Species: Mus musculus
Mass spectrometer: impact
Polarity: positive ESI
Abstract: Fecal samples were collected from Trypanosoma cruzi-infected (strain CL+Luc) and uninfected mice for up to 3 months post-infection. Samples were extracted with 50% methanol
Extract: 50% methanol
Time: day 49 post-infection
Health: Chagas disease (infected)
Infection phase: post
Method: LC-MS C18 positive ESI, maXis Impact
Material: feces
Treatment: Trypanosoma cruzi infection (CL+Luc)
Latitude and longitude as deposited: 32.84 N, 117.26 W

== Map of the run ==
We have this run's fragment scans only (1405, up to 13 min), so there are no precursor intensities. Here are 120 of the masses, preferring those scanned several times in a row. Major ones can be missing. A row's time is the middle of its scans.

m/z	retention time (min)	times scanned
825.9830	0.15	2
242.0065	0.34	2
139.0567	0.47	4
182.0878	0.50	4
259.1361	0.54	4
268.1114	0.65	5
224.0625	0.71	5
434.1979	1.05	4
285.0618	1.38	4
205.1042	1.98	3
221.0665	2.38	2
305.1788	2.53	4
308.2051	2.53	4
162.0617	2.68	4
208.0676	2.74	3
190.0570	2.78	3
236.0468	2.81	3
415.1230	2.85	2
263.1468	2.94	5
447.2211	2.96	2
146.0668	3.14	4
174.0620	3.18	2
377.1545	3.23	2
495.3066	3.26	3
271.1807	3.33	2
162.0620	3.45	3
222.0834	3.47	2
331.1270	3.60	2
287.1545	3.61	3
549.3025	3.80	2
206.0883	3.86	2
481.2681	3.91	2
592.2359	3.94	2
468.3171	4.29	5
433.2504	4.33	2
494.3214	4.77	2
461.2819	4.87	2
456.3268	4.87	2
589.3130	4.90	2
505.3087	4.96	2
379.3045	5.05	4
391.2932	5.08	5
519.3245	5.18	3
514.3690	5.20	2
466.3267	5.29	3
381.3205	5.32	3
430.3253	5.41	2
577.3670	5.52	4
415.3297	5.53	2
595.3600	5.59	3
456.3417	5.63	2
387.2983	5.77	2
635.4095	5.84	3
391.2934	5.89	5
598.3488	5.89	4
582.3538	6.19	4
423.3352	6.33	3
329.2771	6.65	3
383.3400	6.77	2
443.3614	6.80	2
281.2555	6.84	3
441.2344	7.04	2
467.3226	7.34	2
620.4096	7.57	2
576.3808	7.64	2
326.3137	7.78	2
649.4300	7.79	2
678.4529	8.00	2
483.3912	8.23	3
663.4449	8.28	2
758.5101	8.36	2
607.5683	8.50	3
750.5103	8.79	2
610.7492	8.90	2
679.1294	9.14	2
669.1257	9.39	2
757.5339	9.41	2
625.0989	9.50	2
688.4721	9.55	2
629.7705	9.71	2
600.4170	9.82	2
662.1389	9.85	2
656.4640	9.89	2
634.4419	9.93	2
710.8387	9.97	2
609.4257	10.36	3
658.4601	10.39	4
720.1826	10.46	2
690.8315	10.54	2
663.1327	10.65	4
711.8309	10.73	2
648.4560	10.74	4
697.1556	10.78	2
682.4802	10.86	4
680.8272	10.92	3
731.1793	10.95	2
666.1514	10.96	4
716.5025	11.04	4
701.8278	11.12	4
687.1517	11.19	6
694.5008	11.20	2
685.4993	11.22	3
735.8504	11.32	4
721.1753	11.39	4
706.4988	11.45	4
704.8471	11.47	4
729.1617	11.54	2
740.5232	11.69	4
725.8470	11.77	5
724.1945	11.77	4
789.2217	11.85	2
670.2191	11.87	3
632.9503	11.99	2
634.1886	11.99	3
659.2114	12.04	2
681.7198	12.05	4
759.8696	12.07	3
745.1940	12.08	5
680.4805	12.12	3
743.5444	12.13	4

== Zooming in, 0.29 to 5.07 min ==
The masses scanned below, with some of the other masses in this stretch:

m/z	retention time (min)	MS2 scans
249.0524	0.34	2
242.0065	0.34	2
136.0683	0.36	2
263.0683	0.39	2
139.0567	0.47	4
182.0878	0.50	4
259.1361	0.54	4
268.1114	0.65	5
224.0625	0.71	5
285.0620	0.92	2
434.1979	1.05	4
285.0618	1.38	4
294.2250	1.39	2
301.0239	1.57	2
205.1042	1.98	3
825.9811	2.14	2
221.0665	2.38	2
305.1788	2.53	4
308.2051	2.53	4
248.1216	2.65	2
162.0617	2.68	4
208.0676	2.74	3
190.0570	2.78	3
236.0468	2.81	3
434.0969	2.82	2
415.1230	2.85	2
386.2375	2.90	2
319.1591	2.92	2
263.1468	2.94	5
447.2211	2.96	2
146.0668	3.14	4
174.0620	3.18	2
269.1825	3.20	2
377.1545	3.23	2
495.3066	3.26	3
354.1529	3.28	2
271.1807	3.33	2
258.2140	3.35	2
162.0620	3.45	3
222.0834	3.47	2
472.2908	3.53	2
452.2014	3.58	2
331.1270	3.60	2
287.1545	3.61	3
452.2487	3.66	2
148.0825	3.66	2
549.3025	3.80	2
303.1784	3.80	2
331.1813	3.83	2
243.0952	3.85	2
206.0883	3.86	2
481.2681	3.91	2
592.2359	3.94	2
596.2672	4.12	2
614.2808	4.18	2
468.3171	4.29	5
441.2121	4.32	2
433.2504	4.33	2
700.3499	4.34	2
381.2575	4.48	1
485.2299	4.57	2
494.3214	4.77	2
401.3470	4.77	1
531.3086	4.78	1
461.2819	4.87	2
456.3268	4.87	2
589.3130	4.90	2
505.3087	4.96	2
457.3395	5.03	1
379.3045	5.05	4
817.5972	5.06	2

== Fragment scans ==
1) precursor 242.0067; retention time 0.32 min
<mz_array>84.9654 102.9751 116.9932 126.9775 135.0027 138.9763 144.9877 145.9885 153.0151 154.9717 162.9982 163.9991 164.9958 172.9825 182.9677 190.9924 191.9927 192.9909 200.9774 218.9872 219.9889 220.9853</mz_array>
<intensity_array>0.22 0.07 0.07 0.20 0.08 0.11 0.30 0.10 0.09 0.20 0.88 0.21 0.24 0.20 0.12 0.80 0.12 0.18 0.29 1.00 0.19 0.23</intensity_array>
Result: Likely inorganic or metal-containing ion. Confidence 0.80.

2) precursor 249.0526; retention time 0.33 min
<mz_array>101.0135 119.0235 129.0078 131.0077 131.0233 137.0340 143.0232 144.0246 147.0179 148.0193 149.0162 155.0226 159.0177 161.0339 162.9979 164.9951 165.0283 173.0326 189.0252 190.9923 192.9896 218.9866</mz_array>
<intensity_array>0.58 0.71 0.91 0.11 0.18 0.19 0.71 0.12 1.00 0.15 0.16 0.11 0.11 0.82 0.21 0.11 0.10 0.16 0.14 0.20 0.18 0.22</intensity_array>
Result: Probably not a sample metabolite as such: calcium adduct ion, CaC11H14N2Cl+. Confidence 0.58.

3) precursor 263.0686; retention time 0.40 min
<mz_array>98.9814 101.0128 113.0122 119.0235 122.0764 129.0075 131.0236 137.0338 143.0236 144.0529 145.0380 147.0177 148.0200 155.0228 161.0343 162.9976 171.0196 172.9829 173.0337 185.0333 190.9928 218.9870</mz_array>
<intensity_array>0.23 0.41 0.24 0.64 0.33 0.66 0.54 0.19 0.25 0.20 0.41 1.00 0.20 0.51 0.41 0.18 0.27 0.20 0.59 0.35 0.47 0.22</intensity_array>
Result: Candidate ion formulas, none certain: C12H11N2O5+ 0.29. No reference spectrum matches.

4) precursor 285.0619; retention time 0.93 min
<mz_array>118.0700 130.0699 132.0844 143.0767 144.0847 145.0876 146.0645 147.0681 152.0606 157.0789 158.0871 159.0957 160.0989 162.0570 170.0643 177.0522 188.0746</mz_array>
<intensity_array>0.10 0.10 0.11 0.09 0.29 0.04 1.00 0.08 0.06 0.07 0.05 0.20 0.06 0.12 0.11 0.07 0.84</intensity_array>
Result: Tentative composition C11H14N2O5P+. This scan alone may not settle the call. Much of the strong signal is not assigned to this ion.

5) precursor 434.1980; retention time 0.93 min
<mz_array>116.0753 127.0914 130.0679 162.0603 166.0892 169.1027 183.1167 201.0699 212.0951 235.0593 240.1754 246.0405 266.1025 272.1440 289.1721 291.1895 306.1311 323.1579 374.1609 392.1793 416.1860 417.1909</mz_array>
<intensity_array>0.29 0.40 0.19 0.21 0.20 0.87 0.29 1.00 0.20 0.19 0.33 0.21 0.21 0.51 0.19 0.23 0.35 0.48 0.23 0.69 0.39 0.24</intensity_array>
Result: Precursor loses H2O to 416.1860, C6H10O5 to 272.1440. Small ions: 169.1027 C13H13+. No formula scored well. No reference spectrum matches.

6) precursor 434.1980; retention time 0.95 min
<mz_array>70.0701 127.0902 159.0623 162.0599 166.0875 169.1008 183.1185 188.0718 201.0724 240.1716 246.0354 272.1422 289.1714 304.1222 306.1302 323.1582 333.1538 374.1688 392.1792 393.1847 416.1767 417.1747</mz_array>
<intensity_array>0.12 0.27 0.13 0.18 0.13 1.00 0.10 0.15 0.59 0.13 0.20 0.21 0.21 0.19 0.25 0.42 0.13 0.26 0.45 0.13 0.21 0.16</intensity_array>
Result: Precursor loses NH3 to 417.1747, C6H10O5 to 272.1422. Candidate ion formulas, none certain: C18H32N3O7S+ 0.57. Top candidate: [M+H]+ of C18H31N3O7S. Under C18H32N3O7S+: assigned product ions: 417.1747 C18H29N2O7S+, 392.1792 C17H30NO7S+, 374.1688 C17H28NO6S+, 246.0354 C7H8N3O7+, 240.1716 C12H22N3O2+, 188.0718 C11H10NO2+, 183.1185 C14H15+, 169.1008 C13H13+, 166.0875 C9H12NO2+, 162.0599 C6H12NO2S+. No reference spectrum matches.

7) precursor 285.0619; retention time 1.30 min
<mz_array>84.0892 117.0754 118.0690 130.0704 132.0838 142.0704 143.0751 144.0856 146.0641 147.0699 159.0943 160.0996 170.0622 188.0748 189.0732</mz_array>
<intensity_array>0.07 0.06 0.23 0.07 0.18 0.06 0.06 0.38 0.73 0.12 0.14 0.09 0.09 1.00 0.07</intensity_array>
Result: Tentative composition C11H14N2O5P+. This scan alone may not settle the call. Much of the strong signal is not assigned to this ion.

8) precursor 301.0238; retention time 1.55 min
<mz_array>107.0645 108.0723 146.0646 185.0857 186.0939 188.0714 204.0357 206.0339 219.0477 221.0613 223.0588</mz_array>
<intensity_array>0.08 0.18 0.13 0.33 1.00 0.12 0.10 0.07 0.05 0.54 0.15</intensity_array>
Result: Candidate ion formulas, none certain: C12H14ClN2OS2+ 0.57. Top candidate: [M+H]+ of C12H13ClN2OS2. Under C12H14ClN2OS2+: fragments: 186.0939 C12H12NO+, 146.0646 C6H12NOS+. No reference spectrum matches.

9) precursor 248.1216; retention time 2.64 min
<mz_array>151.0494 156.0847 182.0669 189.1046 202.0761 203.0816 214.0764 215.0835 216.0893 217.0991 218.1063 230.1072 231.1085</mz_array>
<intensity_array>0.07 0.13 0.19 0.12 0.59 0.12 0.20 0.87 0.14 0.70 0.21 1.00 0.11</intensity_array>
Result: Likely metal adduct ion. Confidence 0.51.

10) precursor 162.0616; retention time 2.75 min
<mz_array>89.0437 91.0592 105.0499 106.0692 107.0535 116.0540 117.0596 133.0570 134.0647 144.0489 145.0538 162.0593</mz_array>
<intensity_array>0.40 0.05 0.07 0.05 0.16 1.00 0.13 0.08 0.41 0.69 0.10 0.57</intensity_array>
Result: C6H12NO2S+; most likely C6H11NO2S as [M+H]+. No structure assigned. Confidence 0.83.
Annotated peaks:
m/z 89.0437 C4H9S+ (loss of C2H3NO2)
m/z 91.0592 C4H11S+ (loss of C2HNO2)
m/z 106.0692 C4H12NS+ (loss of C2O2)
m/z 107.0535 C4H11OS+ (loss of C2HNO)
m/z 116.0540 C5H10NS+ (loss of CH2O2)
m/z 134.0647 C5H12NOS+ (loss of CO)
m/z 144.0489 C6H10NOS+ (loss of H2O)
m/z 162.0593 C6H12NO2S+ (precursor)

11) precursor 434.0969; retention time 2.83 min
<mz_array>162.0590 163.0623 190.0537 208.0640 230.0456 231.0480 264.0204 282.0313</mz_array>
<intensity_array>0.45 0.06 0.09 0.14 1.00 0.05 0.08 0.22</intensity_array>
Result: Candidate ion formulas, none certain: C15H21N3O10P+ 0.32. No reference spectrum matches.

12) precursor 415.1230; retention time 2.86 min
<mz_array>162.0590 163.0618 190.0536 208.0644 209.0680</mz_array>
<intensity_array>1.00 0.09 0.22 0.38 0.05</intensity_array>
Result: Candidate ion formulas, none certain: C14H27N2O8S2+ 0.20. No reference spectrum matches.

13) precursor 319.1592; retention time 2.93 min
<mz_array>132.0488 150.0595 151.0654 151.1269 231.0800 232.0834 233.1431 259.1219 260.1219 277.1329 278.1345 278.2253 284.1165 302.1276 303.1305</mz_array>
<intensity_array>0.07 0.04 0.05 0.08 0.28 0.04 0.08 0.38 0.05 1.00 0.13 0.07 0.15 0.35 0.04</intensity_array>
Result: Likely metal adduct ion. Confidence 0.55.

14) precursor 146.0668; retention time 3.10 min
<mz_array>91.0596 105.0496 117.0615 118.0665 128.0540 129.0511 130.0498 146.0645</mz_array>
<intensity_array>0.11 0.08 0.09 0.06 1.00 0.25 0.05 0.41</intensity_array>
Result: C6H12NOS+; most likely C6H11NOS as [M+H]+. No structure assigned. Confidence 0.88.
Annotated peaks:
m/z 91.0596 C4H11S+ (loss of C2HNO)
m/z 128.0540 C6H10NS+ (loss of H2O)
m/z 146.0645 C6H12NOS+ (precursor)

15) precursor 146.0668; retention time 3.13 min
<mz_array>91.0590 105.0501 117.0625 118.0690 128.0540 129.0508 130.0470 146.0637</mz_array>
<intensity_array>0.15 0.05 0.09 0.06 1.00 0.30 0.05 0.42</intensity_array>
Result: C6H12NOS+; most likely C6H11NOS as [M+H]+. No structure assigned. Confidence 0.88.
Annotated peaks:
m/z 91.0590 C4H11S+ (loss of C2HNO)
m/z 118.0690 C5H12NS+ (loss of CO)
m/z 128.0540 C6H10NS+ (loss of H2O)
m/z 146.0637 C6H12NOS+ (precursor)

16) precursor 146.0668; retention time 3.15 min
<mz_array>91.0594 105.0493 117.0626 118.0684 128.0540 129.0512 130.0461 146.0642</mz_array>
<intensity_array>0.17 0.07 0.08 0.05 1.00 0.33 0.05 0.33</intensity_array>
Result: C6H12NOS+; most likely C6H11NOS as [M+H]+. No structure assigned. Confidence 0.88.
Annotated peaks:
m/z 91.0594 C4H11S+ (loss of C2HNO)
m/z 118.0684 C5H12NS+ (loss of CO)
m/z 128.0540 C6H10NS+ (loss of H2O)
m/z 146.0642 C6H12NOS+ (precursor)

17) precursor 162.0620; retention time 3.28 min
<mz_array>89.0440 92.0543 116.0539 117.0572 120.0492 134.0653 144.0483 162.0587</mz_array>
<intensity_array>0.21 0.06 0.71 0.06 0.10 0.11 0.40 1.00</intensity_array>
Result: C6H12NO2S+; most likely C6H11NO2S as [M+H]+. No structure assigned. Confidence 0.85.
Annotated peaks:
m/z 89.0440 C4H9S+ (loss of C2H3NO2)
m/z 92.0543 C3H10NS+ (loss of C3H2O2)
m/z 116.0539 C5H10NS+ (loss of CH2O2)
m/z 120.0492 C4H10NOS+ (loss of C2H2O)
m/z 134.0653 C5H12NOS+ (loss of CO)
m/z 144.0483 C6H10NOS+ (loss of H2O)
m/z 162.0587 C6H12NO2S+ (precursor)

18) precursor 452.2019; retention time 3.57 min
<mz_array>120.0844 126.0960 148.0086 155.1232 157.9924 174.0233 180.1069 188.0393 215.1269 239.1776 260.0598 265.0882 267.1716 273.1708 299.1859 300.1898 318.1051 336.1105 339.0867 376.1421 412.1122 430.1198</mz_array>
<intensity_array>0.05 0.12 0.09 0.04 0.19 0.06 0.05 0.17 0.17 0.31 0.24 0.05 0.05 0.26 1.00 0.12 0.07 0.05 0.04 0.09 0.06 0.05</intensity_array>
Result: Candidate ion formulas, none certain: C25H30N3O3S+ 0.26. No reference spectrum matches.

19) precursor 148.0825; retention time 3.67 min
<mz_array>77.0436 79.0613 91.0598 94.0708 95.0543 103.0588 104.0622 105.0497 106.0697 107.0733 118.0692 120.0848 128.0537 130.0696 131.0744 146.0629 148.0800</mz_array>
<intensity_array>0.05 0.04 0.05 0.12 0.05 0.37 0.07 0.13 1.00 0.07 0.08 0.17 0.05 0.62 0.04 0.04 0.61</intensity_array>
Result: C6H14NOS+; most likely C6H13NOS as [M+H]+. No structure assigned. Confidence 0.83.
Annotated peaks:
m/z 77.0436 C3H9S+ (loss of C3H5NO)
m/z 103.0588 C5H11S+ (loss of CH3NO)
m/z 106.0697 C4H12NS+ (loss of C2H2O)
m/z 118.0692 C5H12NS+ (loss of CH2O)
m/z 120.0848 C5H14NS+ (loss of CO)
m/z 130.0696 C6H12NS+ (loss of H2O)
m/z 148.0800 C6H14NOS+ (precursor)

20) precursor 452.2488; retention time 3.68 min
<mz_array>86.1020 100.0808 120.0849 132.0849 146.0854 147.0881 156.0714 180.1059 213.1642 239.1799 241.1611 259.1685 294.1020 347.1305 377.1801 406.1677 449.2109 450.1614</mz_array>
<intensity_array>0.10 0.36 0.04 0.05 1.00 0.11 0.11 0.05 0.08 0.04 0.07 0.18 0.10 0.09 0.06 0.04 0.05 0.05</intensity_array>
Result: Tentative composition C20H38NO10+. The call may need more than this one scan. Much of the strong signal is not assigned to this ion.

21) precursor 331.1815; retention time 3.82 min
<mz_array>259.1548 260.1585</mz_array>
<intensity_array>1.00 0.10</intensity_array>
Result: Candidate ion formulas, none certain: C14H27N4O3S+ 0.13. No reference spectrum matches.

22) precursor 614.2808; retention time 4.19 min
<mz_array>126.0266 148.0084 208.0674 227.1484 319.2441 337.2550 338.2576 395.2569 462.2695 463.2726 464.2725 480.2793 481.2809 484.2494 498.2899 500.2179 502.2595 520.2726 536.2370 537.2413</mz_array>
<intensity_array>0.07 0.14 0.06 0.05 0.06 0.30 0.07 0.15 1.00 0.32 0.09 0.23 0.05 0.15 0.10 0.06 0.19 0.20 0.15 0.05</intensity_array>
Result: Tentative composition C33H41N3NaO7+. This ion alone may not settle the call. Confidence 0.55.
Annotated peaks:
m/z 536.2370 C27H35N3NaO7+ (loss of C6H6)

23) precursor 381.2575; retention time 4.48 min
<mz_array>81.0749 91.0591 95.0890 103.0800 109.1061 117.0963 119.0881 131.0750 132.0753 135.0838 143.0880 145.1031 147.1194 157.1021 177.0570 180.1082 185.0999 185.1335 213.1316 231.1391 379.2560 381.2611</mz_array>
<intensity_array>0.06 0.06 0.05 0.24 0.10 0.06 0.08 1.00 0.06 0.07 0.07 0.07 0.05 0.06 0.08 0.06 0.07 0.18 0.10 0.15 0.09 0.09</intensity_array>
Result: Small ions: 157.1021 C12H13+, 145.1031 C11H13+. No formula scored well. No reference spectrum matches.

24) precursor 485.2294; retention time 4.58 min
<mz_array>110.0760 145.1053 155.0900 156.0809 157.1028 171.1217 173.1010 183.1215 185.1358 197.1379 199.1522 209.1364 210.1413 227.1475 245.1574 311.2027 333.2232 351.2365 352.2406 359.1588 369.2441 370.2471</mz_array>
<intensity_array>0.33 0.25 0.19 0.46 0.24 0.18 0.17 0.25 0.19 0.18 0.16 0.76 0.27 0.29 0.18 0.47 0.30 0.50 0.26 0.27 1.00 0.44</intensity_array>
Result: Tentative composition C24H38O8P+. Much of the strong signal is not assigned to this ion.

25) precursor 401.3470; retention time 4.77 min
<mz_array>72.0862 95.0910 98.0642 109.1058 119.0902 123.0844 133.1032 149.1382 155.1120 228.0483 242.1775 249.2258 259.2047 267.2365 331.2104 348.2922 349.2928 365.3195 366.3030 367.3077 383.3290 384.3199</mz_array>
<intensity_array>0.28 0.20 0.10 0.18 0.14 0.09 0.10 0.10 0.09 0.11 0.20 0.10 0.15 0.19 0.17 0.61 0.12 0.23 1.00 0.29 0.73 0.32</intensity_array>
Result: Precursor loses NH3 to 384.3199. No formula scored well. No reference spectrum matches.

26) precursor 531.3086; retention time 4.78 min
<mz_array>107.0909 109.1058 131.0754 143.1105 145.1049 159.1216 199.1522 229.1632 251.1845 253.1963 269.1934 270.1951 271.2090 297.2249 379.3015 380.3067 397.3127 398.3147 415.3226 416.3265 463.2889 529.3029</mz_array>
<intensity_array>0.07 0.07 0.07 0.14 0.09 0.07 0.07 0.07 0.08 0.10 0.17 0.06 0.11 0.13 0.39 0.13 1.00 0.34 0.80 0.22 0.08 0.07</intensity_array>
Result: Tentative composition C27H48O8P+. This scan alone may not settle the call.

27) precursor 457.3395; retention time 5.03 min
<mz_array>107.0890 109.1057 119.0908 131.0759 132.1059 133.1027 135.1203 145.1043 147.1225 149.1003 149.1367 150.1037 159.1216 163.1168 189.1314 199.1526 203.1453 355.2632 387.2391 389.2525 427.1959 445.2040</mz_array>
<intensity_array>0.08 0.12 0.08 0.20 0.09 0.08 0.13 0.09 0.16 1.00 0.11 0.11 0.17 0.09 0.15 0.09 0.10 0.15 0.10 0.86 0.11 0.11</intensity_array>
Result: Small ions: 133.1027 C10H13+. No formula scored well. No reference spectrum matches.

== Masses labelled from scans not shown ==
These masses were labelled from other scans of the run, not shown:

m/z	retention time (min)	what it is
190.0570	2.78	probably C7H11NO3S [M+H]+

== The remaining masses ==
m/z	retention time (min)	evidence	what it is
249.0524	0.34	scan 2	probably a calcium adduct ion
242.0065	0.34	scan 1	probably an inorganic or metal-containing ion
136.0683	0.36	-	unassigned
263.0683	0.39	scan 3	unassigned
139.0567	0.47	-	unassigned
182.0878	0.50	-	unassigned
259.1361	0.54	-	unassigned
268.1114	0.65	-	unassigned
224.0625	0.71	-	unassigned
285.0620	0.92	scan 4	tentatively C11H14N2O5P+ (the spectrum may be mixed)
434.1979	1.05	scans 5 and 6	unassigned
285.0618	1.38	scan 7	tentatively C11H14N2O5P+ (the spectrum may be mixed)
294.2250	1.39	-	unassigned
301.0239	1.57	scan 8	unassigned
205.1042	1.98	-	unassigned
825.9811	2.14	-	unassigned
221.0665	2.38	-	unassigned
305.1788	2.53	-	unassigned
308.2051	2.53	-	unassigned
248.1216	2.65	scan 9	probably a metal adduct ion
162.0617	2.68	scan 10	probably C6H11NO2S [M+H]+
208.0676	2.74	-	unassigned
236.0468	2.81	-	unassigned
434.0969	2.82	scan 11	unassigned
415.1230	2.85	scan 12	unassigned
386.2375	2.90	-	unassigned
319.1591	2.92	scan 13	probably a metal adduct ion
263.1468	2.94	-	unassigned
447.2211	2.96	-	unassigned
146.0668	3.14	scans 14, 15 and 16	probably C6H11NOS [M+H]+
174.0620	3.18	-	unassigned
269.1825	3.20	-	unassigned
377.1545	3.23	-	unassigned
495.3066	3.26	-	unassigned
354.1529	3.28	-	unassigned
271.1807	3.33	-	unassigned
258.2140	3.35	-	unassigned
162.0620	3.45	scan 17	probably C6H11NO2S [M+H]+
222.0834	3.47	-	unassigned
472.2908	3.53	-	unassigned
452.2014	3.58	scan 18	unassigned
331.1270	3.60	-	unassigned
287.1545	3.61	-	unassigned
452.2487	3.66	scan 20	tentatively C20H38NO10+ (the spectrum may be mixed)
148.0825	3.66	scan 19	probably C6H13NOS [M+H]+
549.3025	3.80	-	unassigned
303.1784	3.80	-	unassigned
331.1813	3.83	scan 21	unassigned
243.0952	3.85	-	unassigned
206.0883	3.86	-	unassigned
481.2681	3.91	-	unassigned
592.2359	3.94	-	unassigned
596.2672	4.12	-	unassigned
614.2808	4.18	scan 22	tentatively C33H41N3NaO7+
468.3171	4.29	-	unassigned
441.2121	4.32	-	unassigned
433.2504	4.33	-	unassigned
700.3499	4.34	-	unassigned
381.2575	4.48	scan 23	unassigned
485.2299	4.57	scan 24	tentatively C24H38O8P+ (the spectrum may be mixed)
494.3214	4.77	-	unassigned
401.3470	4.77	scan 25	unassigned
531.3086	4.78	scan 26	tentatively C27H48O8P+
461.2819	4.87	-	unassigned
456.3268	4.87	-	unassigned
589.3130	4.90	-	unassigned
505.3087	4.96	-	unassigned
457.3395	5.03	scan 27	unassigned
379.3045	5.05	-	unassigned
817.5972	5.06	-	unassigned